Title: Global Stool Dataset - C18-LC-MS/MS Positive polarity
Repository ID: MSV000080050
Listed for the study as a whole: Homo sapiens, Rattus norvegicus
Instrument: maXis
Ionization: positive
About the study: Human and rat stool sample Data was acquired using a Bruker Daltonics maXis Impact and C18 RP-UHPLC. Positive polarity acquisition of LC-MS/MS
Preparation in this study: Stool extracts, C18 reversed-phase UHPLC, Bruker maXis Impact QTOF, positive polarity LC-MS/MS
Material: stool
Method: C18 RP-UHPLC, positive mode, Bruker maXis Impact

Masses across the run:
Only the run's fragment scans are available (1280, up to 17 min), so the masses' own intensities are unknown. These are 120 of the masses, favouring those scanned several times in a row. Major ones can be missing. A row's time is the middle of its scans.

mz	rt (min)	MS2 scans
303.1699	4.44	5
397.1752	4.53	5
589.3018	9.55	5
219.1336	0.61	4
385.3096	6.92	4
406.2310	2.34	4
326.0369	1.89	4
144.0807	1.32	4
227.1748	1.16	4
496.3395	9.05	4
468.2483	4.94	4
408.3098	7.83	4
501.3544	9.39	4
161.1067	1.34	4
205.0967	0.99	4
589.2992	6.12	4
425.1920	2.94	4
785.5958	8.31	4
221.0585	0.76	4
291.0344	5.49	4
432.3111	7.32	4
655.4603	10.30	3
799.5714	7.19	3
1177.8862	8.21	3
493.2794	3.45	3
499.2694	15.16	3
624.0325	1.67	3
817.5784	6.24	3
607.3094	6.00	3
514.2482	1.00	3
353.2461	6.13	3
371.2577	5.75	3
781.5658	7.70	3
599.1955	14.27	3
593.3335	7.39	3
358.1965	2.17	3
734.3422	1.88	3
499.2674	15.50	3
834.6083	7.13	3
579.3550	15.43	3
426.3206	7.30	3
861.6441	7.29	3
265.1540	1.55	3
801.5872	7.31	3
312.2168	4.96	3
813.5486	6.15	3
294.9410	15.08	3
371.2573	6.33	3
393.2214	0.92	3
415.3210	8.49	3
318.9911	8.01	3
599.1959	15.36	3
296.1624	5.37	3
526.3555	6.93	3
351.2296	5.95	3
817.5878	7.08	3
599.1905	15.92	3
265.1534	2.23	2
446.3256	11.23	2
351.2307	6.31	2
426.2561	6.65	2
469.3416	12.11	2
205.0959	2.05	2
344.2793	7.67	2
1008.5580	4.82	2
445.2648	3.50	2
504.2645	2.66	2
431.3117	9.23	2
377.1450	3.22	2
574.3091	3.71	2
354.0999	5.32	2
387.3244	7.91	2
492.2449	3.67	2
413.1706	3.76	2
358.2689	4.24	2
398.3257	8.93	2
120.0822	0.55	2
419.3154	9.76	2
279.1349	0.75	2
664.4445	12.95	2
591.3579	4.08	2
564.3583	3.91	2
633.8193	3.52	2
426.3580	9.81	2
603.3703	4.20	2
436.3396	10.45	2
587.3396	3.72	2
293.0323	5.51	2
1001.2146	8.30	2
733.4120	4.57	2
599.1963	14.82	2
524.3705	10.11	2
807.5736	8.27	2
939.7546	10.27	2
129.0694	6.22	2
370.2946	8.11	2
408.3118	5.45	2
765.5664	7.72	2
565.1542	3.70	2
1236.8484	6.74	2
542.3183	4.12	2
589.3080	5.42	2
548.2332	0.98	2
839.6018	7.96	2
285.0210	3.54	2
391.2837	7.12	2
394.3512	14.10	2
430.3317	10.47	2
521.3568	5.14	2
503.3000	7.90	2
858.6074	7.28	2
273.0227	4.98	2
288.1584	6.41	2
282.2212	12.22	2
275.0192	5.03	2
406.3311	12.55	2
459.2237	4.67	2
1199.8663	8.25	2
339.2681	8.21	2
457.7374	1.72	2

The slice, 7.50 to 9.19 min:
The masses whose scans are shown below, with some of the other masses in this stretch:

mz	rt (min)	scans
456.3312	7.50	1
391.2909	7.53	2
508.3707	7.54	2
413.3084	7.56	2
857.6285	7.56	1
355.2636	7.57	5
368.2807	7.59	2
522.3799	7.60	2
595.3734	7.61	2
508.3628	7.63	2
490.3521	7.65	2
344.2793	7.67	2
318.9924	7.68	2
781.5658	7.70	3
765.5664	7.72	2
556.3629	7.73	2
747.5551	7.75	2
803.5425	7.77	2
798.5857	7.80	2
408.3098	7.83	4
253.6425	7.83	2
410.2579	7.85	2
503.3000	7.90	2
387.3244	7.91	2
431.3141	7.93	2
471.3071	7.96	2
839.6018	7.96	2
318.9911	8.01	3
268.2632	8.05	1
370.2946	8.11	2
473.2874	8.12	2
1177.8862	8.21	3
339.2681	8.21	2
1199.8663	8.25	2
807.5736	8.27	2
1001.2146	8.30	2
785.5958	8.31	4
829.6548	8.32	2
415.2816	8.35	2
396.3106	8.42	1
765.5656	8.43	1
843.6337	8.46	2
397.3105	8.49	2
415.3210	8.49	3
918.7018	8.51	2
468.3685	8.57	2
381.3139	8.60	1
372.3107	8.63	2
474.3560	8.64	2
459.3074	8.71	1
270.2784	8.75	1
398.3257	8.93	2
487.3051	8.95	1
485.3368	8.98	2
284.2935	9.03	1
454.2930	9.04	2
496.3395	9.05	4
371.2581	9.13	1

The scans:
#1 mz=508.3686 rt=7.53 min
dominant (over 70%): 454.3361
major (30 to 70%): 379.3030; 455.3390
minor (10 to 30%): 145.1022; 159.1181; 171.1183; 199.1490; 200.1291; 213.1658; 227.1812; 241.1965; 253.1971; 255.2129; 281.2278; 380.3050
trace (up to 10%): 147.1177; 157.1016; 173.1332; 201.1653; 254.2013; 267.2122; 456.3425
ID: Precursor loses 3 H2O to 454.3361. Small ions: 157.1016 C12H13+. No confident formula. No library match.

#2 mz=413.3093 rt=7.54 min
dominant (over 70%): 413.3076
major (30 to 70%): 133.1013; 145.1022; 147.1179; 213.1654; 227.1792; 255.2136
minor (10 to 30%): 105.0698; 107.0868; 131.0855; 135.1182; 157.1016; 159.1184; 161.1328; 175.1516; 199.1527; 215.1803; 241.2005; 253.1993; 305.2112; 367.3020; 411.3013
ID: Precursor loses CH2O2 to 367.3020. Small ions: 161.1328 C12H17+, 157.1016 C12H13+, 133.1013 C10H13+, 131.0855 C10H11+, 105.0698 C8H9+. No confident formula. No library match.

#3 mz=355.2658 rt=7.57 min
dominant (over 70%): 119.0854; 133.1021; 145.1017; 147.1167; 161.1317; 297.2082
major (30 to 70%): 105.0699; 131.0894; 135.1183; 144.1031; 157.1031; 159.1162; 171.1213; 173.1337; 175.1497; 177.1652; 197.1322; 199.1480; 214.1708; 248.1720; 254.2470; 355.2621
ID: Small ions: 147.1167 C11H15+, 145.1017 C11H13+, 119.0854 C9H11+, 105.0699 C8H9+. No confident formula. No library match.

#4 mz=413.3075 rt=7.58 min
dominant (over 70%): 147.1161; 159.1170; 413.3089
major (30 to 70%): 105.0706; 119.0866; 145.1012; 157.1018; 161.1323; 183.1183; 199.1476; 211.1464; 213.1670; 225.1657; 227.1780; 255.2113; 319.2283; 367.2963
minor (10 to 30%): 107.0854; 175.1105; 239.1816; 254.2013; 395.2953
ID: Precursor loses H2O to 395.2953. Tentative formulas, best first: C24H45O3S+, score 0.78. If C24H45O3S+: assigned product ions: 395.2953 C24H43O2S+, 319.2283 C17H35O3S+, 239.1816 C15H27S+, 227.1780 C17H23+, 225.1657 C14H25S+, 213.1670 C13H25S+, 211.1464 C16H19+, 199.1476 C15H19+, 175.1105 C12H15O+, 161.1323 C12H17+, 159.1170 C12H15+, 157.1018 C12H13+, 147.1161 C11H15+, 145.1012 C11H13+, 107.0854 C8H11+, 105.0706 C8H9+. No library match.

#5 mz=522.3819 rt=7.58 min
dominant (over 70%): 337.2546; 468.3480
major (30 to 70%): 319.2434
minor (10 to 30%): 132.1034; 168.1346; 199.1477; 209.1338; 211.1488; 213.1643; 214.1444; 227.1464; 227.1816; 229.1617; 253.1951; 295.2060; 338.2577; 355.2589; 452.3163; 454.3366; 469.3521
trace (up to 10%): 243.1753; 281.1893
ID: Precursor loses 3 H2O to 468.3480. No confident formula. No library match.

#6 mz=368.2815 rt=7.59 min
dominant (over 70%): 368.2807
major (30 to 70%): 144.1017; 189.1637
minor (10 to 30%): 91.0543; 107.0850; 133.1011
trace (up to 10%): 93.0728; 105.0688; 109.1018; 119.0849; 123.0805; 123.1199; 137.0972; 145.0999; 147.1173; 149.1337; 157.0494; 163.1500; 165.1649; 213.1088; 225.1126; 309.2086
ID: Ion formula probably C21H38NO4+. A better scan would help confirm this.
Peaks: 91.0543 = C7H7+; 105.0688 = C8H9+; 107.0850 = C8H11+; 109.1018 = C8H13+; 119.0849 = C9H11+; 123.0805 = C8H11O+; 133.1011 = C10H13+; 144.1017 = C7H14NO2+; 145.0999 = C11H13+; 147.1173 = C11H15+; 157.0494 = C7H9O4+; 189.1637 = C14H21+; 225.1126 = C12H17O4+; 368.2807 = C21H38NO4+ (precursor)

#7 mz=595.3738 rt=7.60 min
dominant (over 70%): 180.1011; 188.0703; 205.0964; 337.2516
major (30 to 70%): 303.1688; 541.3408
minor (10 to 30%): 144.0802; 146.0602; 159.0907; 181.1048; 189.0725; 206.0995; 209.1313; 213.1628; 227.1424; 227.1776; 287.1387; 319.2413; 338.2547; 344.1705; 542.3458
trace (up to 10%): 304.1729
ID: [M+H]+ of C35H50N2O6. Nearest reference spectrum Trp-CA, CC(CCC(=O)NC(Cc1c[nH]c2ccccc12)C(=O)O)C1CCC2C3C(O)CC4CC(O)CCC4(C)C3CC(O)C12C; the fit is partial, so an isomer is as likely.
Peaks: 144.0802 = C10H10N+; 146.0602 = C9H8NO+; 159.0907 = C10H11N2+; 188.0703 = C11H10NO2+; 205.0964 = C11H13N2O2+; 209.1313 = C16H17+; 213.1628 = C16H21+; 227.1424 = C16H19O+; 227.1776 = C17H23+; 287.1387 = C16H19N2O3+; 319.2413 = C24H31+; 337.2516 = C24H33O+; 541.3408 = C35H45N2O3+ (3 H2O lost)

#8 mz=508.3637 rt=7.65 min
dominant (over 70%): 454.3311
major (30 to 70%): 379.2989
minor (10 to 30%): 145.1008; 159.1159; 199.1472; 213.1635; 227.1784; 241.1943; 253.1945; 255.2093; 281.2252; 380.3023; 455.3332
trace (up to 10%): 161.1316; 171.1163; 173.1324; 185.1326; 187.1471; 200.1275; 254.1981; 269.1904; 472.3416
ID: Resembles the [M+H]+ spectrum of Anhydroscymnol (CC(CCC1OCC1CO)C1CCC2C3C(O)CC4CC(O)CCC4(C)C3CC(O)C12C, m/z 451.3418); the precursor differs by +C2H3NO. Ion C29H50NO6+, neutral C29H49NO6. The link is tentative.
Peaks: 145.1008 = C11H13+; 159.1159 = C12H15+; 161.1316 = C12H17+; 171.1163 = C13H15+; 173.1324 = C13H17+; 185.1326 = C14H17+; 187.1471 = C14H19+; 199.1472 = C15H19+; 213.1635 = C16H21+; 227.1784 = C17H23+; 253.1945 = C19H25+; 255.2093 = C19H27+; 379.2989 = C27H39O+; 454.3311 = C29H44NO3+ (3 H2O lost); 472.3416 = C29H46NO4+ (2 H2O lost)

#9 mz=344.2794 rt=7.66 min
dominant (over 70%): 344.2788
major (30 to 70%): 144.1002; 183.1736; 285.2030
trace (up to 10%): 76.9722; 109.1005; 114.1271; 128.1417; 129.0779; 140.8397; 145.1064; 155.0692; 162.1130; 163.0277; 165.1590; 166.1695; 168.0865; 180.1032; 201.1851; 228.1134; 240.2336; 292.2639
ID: Ion formula probably C19H38NO4+. A better scan would help confirm this.

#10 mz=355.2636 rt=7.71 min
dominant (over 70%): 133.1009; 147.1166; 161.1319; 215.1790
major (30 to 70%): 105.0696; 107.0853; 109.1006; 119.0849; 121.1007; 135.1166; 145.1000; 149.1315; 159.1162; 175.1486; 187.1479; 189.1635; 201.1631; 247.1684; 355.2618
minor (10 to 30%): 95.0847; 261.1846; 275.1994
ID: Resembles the [M+H-2H2O]+ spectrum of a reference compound (CC(CCC(=O)O)C1CCC2C3CCC4CC(O)CC(O)C4(C)C3CCC12C, m/z 357.2788); the precursor differs by -H2. That gives C24H35O2+. The link is tentative.
Peaks: 95.0847 = C7H11+; 105.0696 = C8H9+; 107.0853 = C8H11+; 109.1006 = C8H13+; 119.0849 = C9H11+; 121.1007 = C9H13+; 133.1009 = C10H13+; 135.1166 = C10H15+; 145.1000 = C11H13+; 147.1166 = C11H15+; 149.1315 = C11H17+; 159.1162 = C12H15+; 161.1319 = C12H17+; 175.1486 = C13H19+; 187.1479 = C14H19+; 189.1635 = C14H21+; 201.1631 = C15H21+; 215.1790 = C16H23+; 247.1684 = C16H23O2+; 261.1846 = C17H25O2+ (C7H10 lost); 275.1994 = C18H27O2+ (C6H8 lost); 355.2618 = C24H35O2+ (precursor)

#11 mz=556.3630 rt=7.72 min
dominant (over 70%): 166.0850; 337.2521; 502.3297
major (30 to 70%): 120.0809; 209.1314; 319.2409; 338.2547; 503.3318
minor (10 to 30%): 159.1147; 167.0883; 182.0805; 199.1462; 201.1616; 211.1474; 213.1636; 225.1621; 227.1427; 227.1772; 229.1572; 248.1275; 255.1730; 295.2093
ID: C33H49NO6, seen as [M+H]+. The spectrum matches Phe-CA, CC(CCC(=O)NC(Cc1ccccc1)C(=O)O)C1CCC2C3C(O)CC4CC(O)CCC4(C)C3CC(O)C12C (MSI level 2).
Peaks: 120.0809 = C8H10N+ phenylalanine immonium; 166.0850 = C9H12NO2+ from *NC(Cc1ccccc1)C(=O)O; 209.1314 = C16H17+; 211.1474 = C16H19+; 213.1636 = C16H21+; 225.1621 = C17H21+; 227.1427 = C16H19O+; 229.1572 = C16H21O+; 248.1275 = C14H18NO3+ from *C(C)CCC(=O)NC(Cc1ccccc1)C(=O)O; 255.1730 = C18H23O+; 295.2093 = C14H31O6+; 319.2409 = C24H31+; 337.2521 = C24H33O+; 502.3297 = C33H44NO3+ (3 H2O lost)

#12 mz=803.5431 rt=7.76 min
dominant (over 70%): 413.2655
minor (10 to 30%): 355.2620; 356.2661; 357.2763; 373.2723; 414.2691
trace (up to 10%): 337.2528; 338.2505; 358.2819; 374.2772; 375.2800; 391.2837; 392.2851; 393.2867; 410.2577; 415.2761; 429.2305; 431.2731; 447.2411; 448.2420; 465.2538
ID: Composition C48H76NaO8+; not identified further. Class: Steroids and steroid derivatives.
Peaks: 337.2528 = C24H33O+; 356.2661 = C22H37NaO2+•; 391.2837 = C24H39O4+

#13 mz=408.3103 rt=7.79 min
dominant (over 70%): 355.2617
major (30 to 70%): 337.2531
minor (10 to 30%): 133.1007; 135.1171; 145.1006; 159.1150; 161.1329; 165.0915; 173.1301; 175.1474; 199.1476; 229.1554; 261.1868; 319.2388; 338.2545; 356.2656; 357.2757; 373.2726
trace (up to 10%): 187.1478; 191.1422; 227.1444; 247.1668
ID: [M+NH4]+ of C24H38O4; a weak lead is 7alpha-hydroxy-3-oxo-5beta-cholan-24-oate, CC(CCC(=O)O)C1CCC2C3C(O)CC4CC(=O)CCC4(C)C3CCC12C or something close to it. Class: Steroids and steroid derivatives.
Possible structures for C24H38O4 [M+NH4]+ (probability): 7alpha-hydroxy-3-oxo-5beta-cholan-24-oate, CC(CCC(=O)O)C1CCC2C3C(O)CC4CC(=O)CCC4(C)C3CCC12C (0.39); 12alpha-hydroxy-3-oxo-5beta-cholan-24-oate, CC(CCC(=O)O)C1CCC2C3CCC4CC(=O)CCC4(C)C3CC(O)C12C (0.24); 3beta-Hydroxy-11-oxo-5beta-cholan-24-oic Acid, CC(CCC(=O)O)C1CCC2C3CCC4CC(O)CCC4(C)C3C(=O)CC12C (0.06); CC(CCC(=O)O)C1CCC2C3CC(=O)C4CC(O)CCC4(C)C3CCC12C (0.05); none of these (0.26)
Peaks: 133.1007 = C10H13+; 135.1171 = C10H15+; 145.1006 = C11H13+; 161.1329 = C12H17+; 165.0915 = C10H13O2+; 175.1474 = C13H19+; 187.1478 = C14H19+; 191.1422 = C13H19O+; 199.1476 = C15H19+; 337.2531 = C24H33O+; 355.2617 = C24H35O2+ (2 H2O + NH3 lost); 373.2726 = C24H37O3+ (H2O + NH3 lost)

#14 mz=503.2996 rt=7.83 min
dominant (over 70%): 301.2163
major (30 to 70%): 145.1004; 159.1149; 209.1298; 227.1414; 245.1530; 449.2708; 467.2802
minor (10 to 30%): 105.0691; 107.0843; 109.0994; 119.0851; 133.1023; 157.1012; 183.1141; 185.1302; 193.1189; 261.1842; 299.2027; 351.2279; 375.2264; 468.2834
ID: Ion formula probably C29H43O7+.

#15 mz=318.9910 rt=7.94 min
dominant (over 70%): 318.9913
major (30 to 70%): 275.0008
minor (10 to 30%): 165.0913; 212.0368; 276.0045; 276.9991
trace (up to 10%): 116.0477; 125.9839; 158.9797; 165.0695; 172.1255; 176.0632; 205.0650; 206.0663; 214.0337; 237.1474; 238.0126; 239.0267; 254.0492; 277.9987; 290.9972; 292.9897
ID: Reads as metal adduct ion.

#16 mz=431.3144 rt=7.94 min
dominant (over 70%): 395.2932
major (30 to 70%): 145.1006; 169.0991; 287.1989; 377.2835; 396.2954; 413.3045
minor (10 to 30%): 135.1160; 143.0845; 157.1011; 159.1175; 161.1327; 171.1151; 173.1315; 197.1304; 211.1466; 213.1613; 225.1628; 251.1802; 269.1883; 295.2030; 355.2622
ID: Composition C27H43O4+; not identified further. Class: Steroids and steroid derivatives.
Peaks: 135.1160 = C10H15+; 143.0845 = C11H11+; 145.1006 = C11H13+; 157.1011 = C12H13+; 161.1327 = C12H17+; 173.1315 = C13H17+; 211.1466 = C16H19+; 225.1628 = C17H21+; 269.1883 = C19H25O+; 287.1989 = C19H27O2+; 355.2622 = C24H35O2+ (C3H8O2 lost); 377.2835 = C27H37O+ (3 H2O lost); 395.2932 = C27H39O2+ (2 H2O lost); 413.3045 = C27H41O3+ (H2O lost)

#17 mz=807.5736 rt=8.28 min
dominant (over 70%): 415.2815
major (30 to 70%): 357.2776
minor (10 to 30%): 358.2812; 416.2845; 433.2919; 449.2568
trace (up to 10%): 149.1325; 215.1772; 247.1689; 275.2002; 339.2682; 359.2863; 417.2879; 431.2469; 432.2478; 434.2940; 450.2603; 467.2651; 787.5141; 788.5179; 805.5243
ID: Composition C48H80NaO8+; not identified further. Class: Steroids and steroid derivatives.

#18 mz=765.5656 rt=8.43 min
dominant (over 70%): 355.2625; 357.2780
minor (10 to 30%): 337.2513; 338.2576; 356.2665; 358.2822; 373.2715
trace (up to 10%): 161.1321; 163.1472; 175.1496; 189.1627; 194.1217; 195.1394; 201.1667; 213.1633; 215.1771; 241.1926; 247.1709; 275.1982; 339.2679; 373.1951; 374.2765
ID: Ion formula probably C48H77O7+.
Peaks: 161.1321 = C12H17+; 163.1472 = C12H19+; 213.1633 = C16H21+; 337.2513 = C24H33O+; 338.2576 = C24H34O+•; 339.2679 = C24H35O+; 355.2625 = C24H35O2+; 357.2780 = C24H37O2+; 373.2715 = C24H37O3+

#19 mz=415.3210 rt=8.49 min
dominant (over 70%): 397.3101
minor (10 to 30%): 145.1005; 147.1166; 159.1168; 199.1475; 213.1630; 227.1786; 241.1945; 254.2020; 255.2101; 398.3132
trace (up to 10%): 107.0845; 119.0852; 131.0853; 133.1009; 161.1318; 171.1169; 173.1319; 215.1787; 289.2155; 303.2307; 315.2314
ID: Composition C27H43O3+; not identified further. Class: Steroids and steroid derivatives.
Peaks: 107.0845 = C8H11+; 119.0852 = C9H11+; 131.0853 = C10H11+; 133.1009 = C10H13+; 145.1005 = C11H13+; 147.1166 = C11H15+; 159.1168 = C12H15+; 161.1318 = C12H17+; 171.1169 = C13H15+; 173.1319 = C13H17+; 199.1475 = C15H19+; 213.1630 = C16H21+; 215.1787 = C16H23+; 227.1786 = C17H23+; 241.1945 = C18H25+; 254.2020 = C19H26+•; 255.2101 = C19H27+; 289.2155 = C19H29O2+; 303.2307 = C20H31O2+; 315.2314 = C21H31O2+; 397.3101 = C27H41O2+ (H2O lost)

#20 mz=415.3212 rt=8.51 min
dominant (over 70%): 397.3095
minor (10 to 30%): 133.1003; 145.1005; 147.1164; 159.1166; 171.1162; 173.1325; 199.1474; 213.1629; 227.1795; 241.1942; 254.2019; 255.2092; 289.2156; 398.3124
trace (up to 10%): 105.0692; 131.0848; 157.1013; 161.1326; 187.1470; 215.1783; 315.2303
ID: Composition C27H43O3+; not identified further. Class: Steroids and steroid derivatives.
Peaks: 105.0692 = C8H9+; 131.0848 = C10H11+; 133.1003 = C10H13+; 145.1005 = C11H13+; 147.1164 = C11H15+; 157.1013 = C12H13+; 159.1166 = C12H15+; 161.1326 = C12H17+; 171.1162 = C13H15+; 173.1325 = C13H17+; 187.1470 = C14H19+; 199.1474 = C15H19+; 213.1629 = C16H21+; 215.1783 = C16H23+; 227.1795 = C17H23+; 241.1942 = C18H25+; 254.2019 = C19H26+•; 255.2092 = C19H27+; 289.2156 = C19H29O2+; 315.2303 = C21H31O2+; 397.3095 = C27H41O2+ (H2O lost)

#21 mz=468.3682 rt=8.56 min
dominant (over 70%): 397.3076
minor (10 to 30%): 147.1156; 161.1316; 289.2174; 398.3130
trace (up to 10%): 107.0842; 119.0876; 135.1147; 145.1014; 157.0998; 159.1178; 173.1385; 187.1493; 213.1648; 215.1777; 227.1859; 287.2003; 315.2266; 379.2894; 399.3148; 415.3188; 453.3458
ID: Likely trihydroxycholestanoic acid, CC(CCCC(C)C1CCC2C3C(O)CC4CC(O)CCC4(C)C3CC(O)C12C)C(=O)O or a close isomer (C27H46O5, [M+NH4]+). Class: Steroids and steroid derivatives.
Possible structures for C27H46O5 [M+NH4]+ (probability): trihydroxycholestanoic acid, CC(CCCC(C)C1CCC2C3C(O)CC4CC(O)CCC4(C)C3CC(O)C12C)C(=O)O (0.10); CC(CC(C)C1CCC2C3C(O)C(C)C4(C)CC(O)CCC4(C)C3CC(O)C12C)C(=O)O (0.04); CC(CCCC(C)C1CC(O)C2C3C(O)CC4CC(O)CCC4(C)C3CCC12C)C(=O)O (0.03); CCCC1C(O)C2C(CC(O)C3(C)C(C(C)CCC(=O)O)CCC23)C2(C)CCC(O)CC12 (0.03); none of these (0.80)
Peaks: 107.0842 = C8H11+; 145.1014 = C11H13+; 147.1156 = C11H15+; 157.0998 = C12H13+; 161.1316 = C12H17+; 215.1777 = C16H23+; 397.3076 = C27H41O2+; 415.3188 = C27H43O3+ (2 H2O + NH3 lost)

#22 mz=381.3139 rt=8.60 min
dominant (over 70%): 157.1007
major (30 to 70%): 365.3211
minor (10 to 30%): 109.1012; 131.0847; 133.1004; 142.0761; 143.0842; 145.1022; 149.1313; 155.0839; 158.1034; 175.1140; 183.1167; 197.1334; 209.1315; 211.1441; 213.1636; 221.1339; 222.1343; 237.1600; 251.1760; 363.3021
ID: Ion formula probably C27H41O+.

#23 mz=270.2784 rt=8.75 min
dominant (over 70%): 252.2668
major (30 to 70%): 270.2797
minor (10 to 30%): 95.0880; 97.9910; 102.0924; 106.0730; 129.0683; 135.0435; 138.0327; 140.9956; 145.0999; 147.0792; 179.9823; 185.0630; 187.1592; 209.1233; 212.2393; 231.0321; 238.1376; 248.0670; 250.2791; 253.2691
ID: Ion C17H36NO+, likely [M+H]+ of C17H35NO; structure open. Much of the strong signal is not assigned to this ion.

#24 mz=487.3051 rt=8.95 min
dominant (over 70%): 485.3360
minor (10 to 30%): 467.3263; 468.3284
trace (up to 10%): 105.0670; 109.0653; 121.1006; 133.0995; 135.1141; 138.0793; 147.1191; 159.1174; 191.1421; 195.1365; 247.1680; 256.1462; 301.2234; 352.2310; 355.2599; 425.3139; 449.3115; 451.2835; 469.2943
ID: Ion formula probably C29H43O6+. Much of the strong signal is not assigned to this ion.

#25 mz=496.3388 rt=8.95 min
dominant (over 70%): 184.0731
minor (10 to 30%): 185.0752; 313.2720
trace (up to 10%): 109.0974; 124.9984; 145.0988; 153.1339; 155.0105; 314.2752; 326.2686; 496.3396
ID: Composition C24H51NO7P+; not identified further. Class: Glycerophospholipids.
Peaks: 124.9984 = C2H6O4P+; 155.0105 = C3H8O5P+; 184.0731 = C5H15NO4P+; 313.2720 = C19H37O3+; 496.3396 = C24H51NO7P+ (precursor)

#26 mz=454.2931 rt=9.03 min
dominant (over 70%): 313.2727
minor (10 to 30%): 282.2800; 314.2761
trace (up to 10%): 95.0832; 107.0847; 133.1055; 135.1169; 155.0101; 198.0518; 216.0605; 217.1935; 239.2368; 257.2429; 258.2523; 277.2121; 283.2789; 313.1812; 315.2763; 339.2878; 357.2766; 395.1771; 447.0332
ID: lysophosphatidylethanolamine; LPE 16:0; C21H44NO7P; [M+H]+.
Peaks: 107.0847 = C8H11+; 155.0101 = C3H8O5P+; 282.2800 = C18H36NO+; 313.2727 = C19H37O3+

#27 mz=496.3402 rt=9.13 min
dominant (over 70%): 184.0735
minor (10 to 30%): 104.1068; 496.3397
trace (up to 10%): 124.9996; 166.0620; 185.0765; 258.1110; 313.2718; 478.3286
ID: lysophosphatidylcholine; LPC 16:0; C24H50NO7P; [M+H]+. Branching and the place of the chain on the backbone are not determined.
Peaks: 104.1068 = C5H14NO+; 124.9996 = C2H6O4P+; 184.0735 = C5H15NO4P+; 313.2718 = C19H37O3+; 478.3286 = C24H49NO6P+ (H2O lost); 496.3397 = C24H51NO7P+ (precursor)

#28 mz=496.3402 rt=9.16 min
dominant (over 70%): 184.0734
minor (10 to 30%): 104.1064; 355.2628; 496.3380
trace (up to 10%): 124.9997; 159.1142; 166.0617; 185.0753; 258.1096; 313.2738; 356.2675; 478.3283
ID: Level 3: LPC 16:0 | C24H50NO7P | [M+H]+.
Peaks: 104.1064 = C5H14NO+; 124.9997 = C2H6O4P+; 184.0734 = C5H15NO4P+; 313.2738 = C19H37O3+; 478.3283 = C24H49NO6P+ (H2O lost); 496.3380 = C24H51NO7P+ (precursor)

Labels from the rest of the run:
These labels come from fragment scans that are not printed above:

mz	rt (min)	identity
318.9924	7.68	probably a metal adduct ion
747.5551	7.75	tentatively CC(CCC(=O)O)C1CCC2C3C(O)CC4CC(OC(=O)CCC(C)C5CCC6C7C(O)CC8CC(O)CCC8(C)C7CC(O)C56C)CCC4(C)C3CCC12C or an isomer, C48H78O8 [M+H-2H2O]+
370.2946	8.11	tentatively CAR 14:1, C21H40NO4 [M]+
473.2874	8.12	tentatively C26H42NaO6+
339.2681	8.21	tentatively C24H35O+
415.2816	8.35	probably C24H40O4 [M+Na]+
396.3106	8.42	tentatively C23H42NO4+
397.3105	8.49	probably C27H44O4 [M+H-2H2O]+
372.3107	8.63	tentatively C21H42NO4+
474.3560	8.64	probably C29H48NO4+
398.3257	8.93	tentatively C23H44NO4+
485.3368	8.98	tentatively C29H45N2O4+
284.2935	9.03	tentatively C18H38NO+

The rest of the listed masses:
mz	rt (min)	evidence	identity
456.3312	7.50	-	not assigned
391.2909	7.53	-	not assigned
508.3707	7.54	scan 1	not assigned
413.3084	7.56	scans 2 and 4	not assigned
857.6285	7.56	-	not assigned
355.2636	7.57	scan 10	C24H35O2+
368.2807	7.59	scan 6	tentatively C21H38NO4+
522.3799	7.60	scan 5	not assigned
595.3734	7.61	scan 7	tentatively Trp-CA or an isomer, C35H50N2O6 [M+H]+
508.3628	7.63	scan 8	probably C29H49NO6 [M+H]+
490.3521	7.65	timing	probably [M+H-H2O]+ of the molecule that gives 508.3628 (C29H49NO6)
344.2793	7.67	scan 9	tentatively C19H38NO4+
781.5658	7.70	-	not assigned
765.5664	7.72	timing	probably [M+H-H2O]+ of the molecule that gives 747.5551 (C48H78O8)
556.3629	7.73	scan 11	putatively Phe-CA, C33H49NO6 [M+H]+
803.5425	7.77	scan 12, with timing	probably [2M+Na]+ of the molecule that gives 408.3098 (tentatively 7alpha-hydroxy-3-oxo-5beta-cholan-24-oate or an isomer)
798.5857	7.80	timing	probably [2M+NH4]+ of the molecule that gives 408.3098 (tentatively 7alpha-hydroxy-3-oxo-5beta-cholan-24-oate or an isomer)
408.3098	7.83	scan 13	tentatively 7alpha-hydroxy-3-oxo-5beta-cholan-24-oate or an isomer, C24H38O4 [M+NH4]+
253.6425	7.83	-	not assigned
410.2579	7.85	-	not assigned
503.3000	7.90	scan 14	tentatively C29H43O7+
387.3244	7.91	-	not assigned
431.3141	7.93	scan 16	C27H43O4+
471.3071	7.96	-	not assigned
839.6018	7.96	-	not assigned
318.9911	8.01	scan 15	probably a metal adduct ion
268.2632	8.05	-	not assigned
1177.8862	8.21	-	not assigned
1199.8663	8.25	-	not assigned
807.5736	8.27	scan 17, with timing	probably [2M+Na]+ of the molecule that gives 415.2816 (C24H40O4)
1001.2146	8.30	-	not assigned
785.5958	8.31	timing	probably [2M+H]+ of the molecule that gives 415.2816 (C24H40O4)
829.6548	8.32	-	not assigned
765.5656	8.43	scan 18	tentatively C48H77O7+
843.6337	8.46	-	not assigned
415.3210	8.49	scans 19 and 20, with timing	probably [M+H-2H2O]+ of the molecule that gives 468.3685 (likely trihydroxycholestanoic acid or an isomer)
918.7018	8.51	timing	probably [2M+NH4]+ of the molecule that gives 468.3685 (likely trihydroxycholestanoic acid or an isomer)
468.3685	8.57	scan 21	likely trihydroxycholestanoic acid or an isomer, C27H46O5 [M+NH4]+
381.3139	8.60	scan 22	tentatively C27H41O+
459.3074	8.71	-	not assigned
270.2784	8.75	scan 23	probably C17H35NO [M+H]+ (the spectrum may be mixed)
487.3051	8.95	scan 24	tentatively C29H43O6+ (the spectrum may be mixed)
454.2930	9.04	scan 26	LPE 16:0, C21H44NO7P [M+H]+
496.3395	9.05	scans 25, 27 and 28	LPC 16:0, C24H50NO7P [M+H]+
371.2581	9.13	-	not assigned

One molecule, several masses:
- At 7.63 min, 2 masses probably come from one molecule, C29H49NO6: 508.3628 [M+H]+ and 490.3521 [M+H-H2O]+.
- At 7.75 min, 2 masses probably come from one molecule, tentatively CC(CCC(=O)O)C1CCC2C3C(O)CC4CC(OC(=O)CCC(C)C5CCC6C7C(O)CC8CC(O)CCC8(C)C7CC(O)C56C)CCC4(C)C3CCC12C or an isomer (C48H78O8): 747.5551 [M+H-2H2O]+ and 765.5664 [M+H-H2O]+.
- At 7.83 min, 3 masses probably come from one molecule, tentatively 7alpha-hydroxy-3-oxo-5beta-cholan-24-oate or an isomer (C24H38O4): 408.3098 [M+NH4]+, 803.5425 [2M+Na]+ and 798.5857 [2M+NH4]+.
- At 8.35 min, 3 masses probably come from one molecule, C24H40O4: 415.2816 [M+Na]+, 785.5958 [2M+H]+ and 807.5736 [2M+Na]+.
- At 8.57 min, 3 masses probably come from one molecule, likely trihydroxycholestanoic acid or an isomer (C27H46O5): 468.3685 [M+NH4]+, 415.3210 [M+H-2H2O]+ and 918.7018 [2M+NH4]+.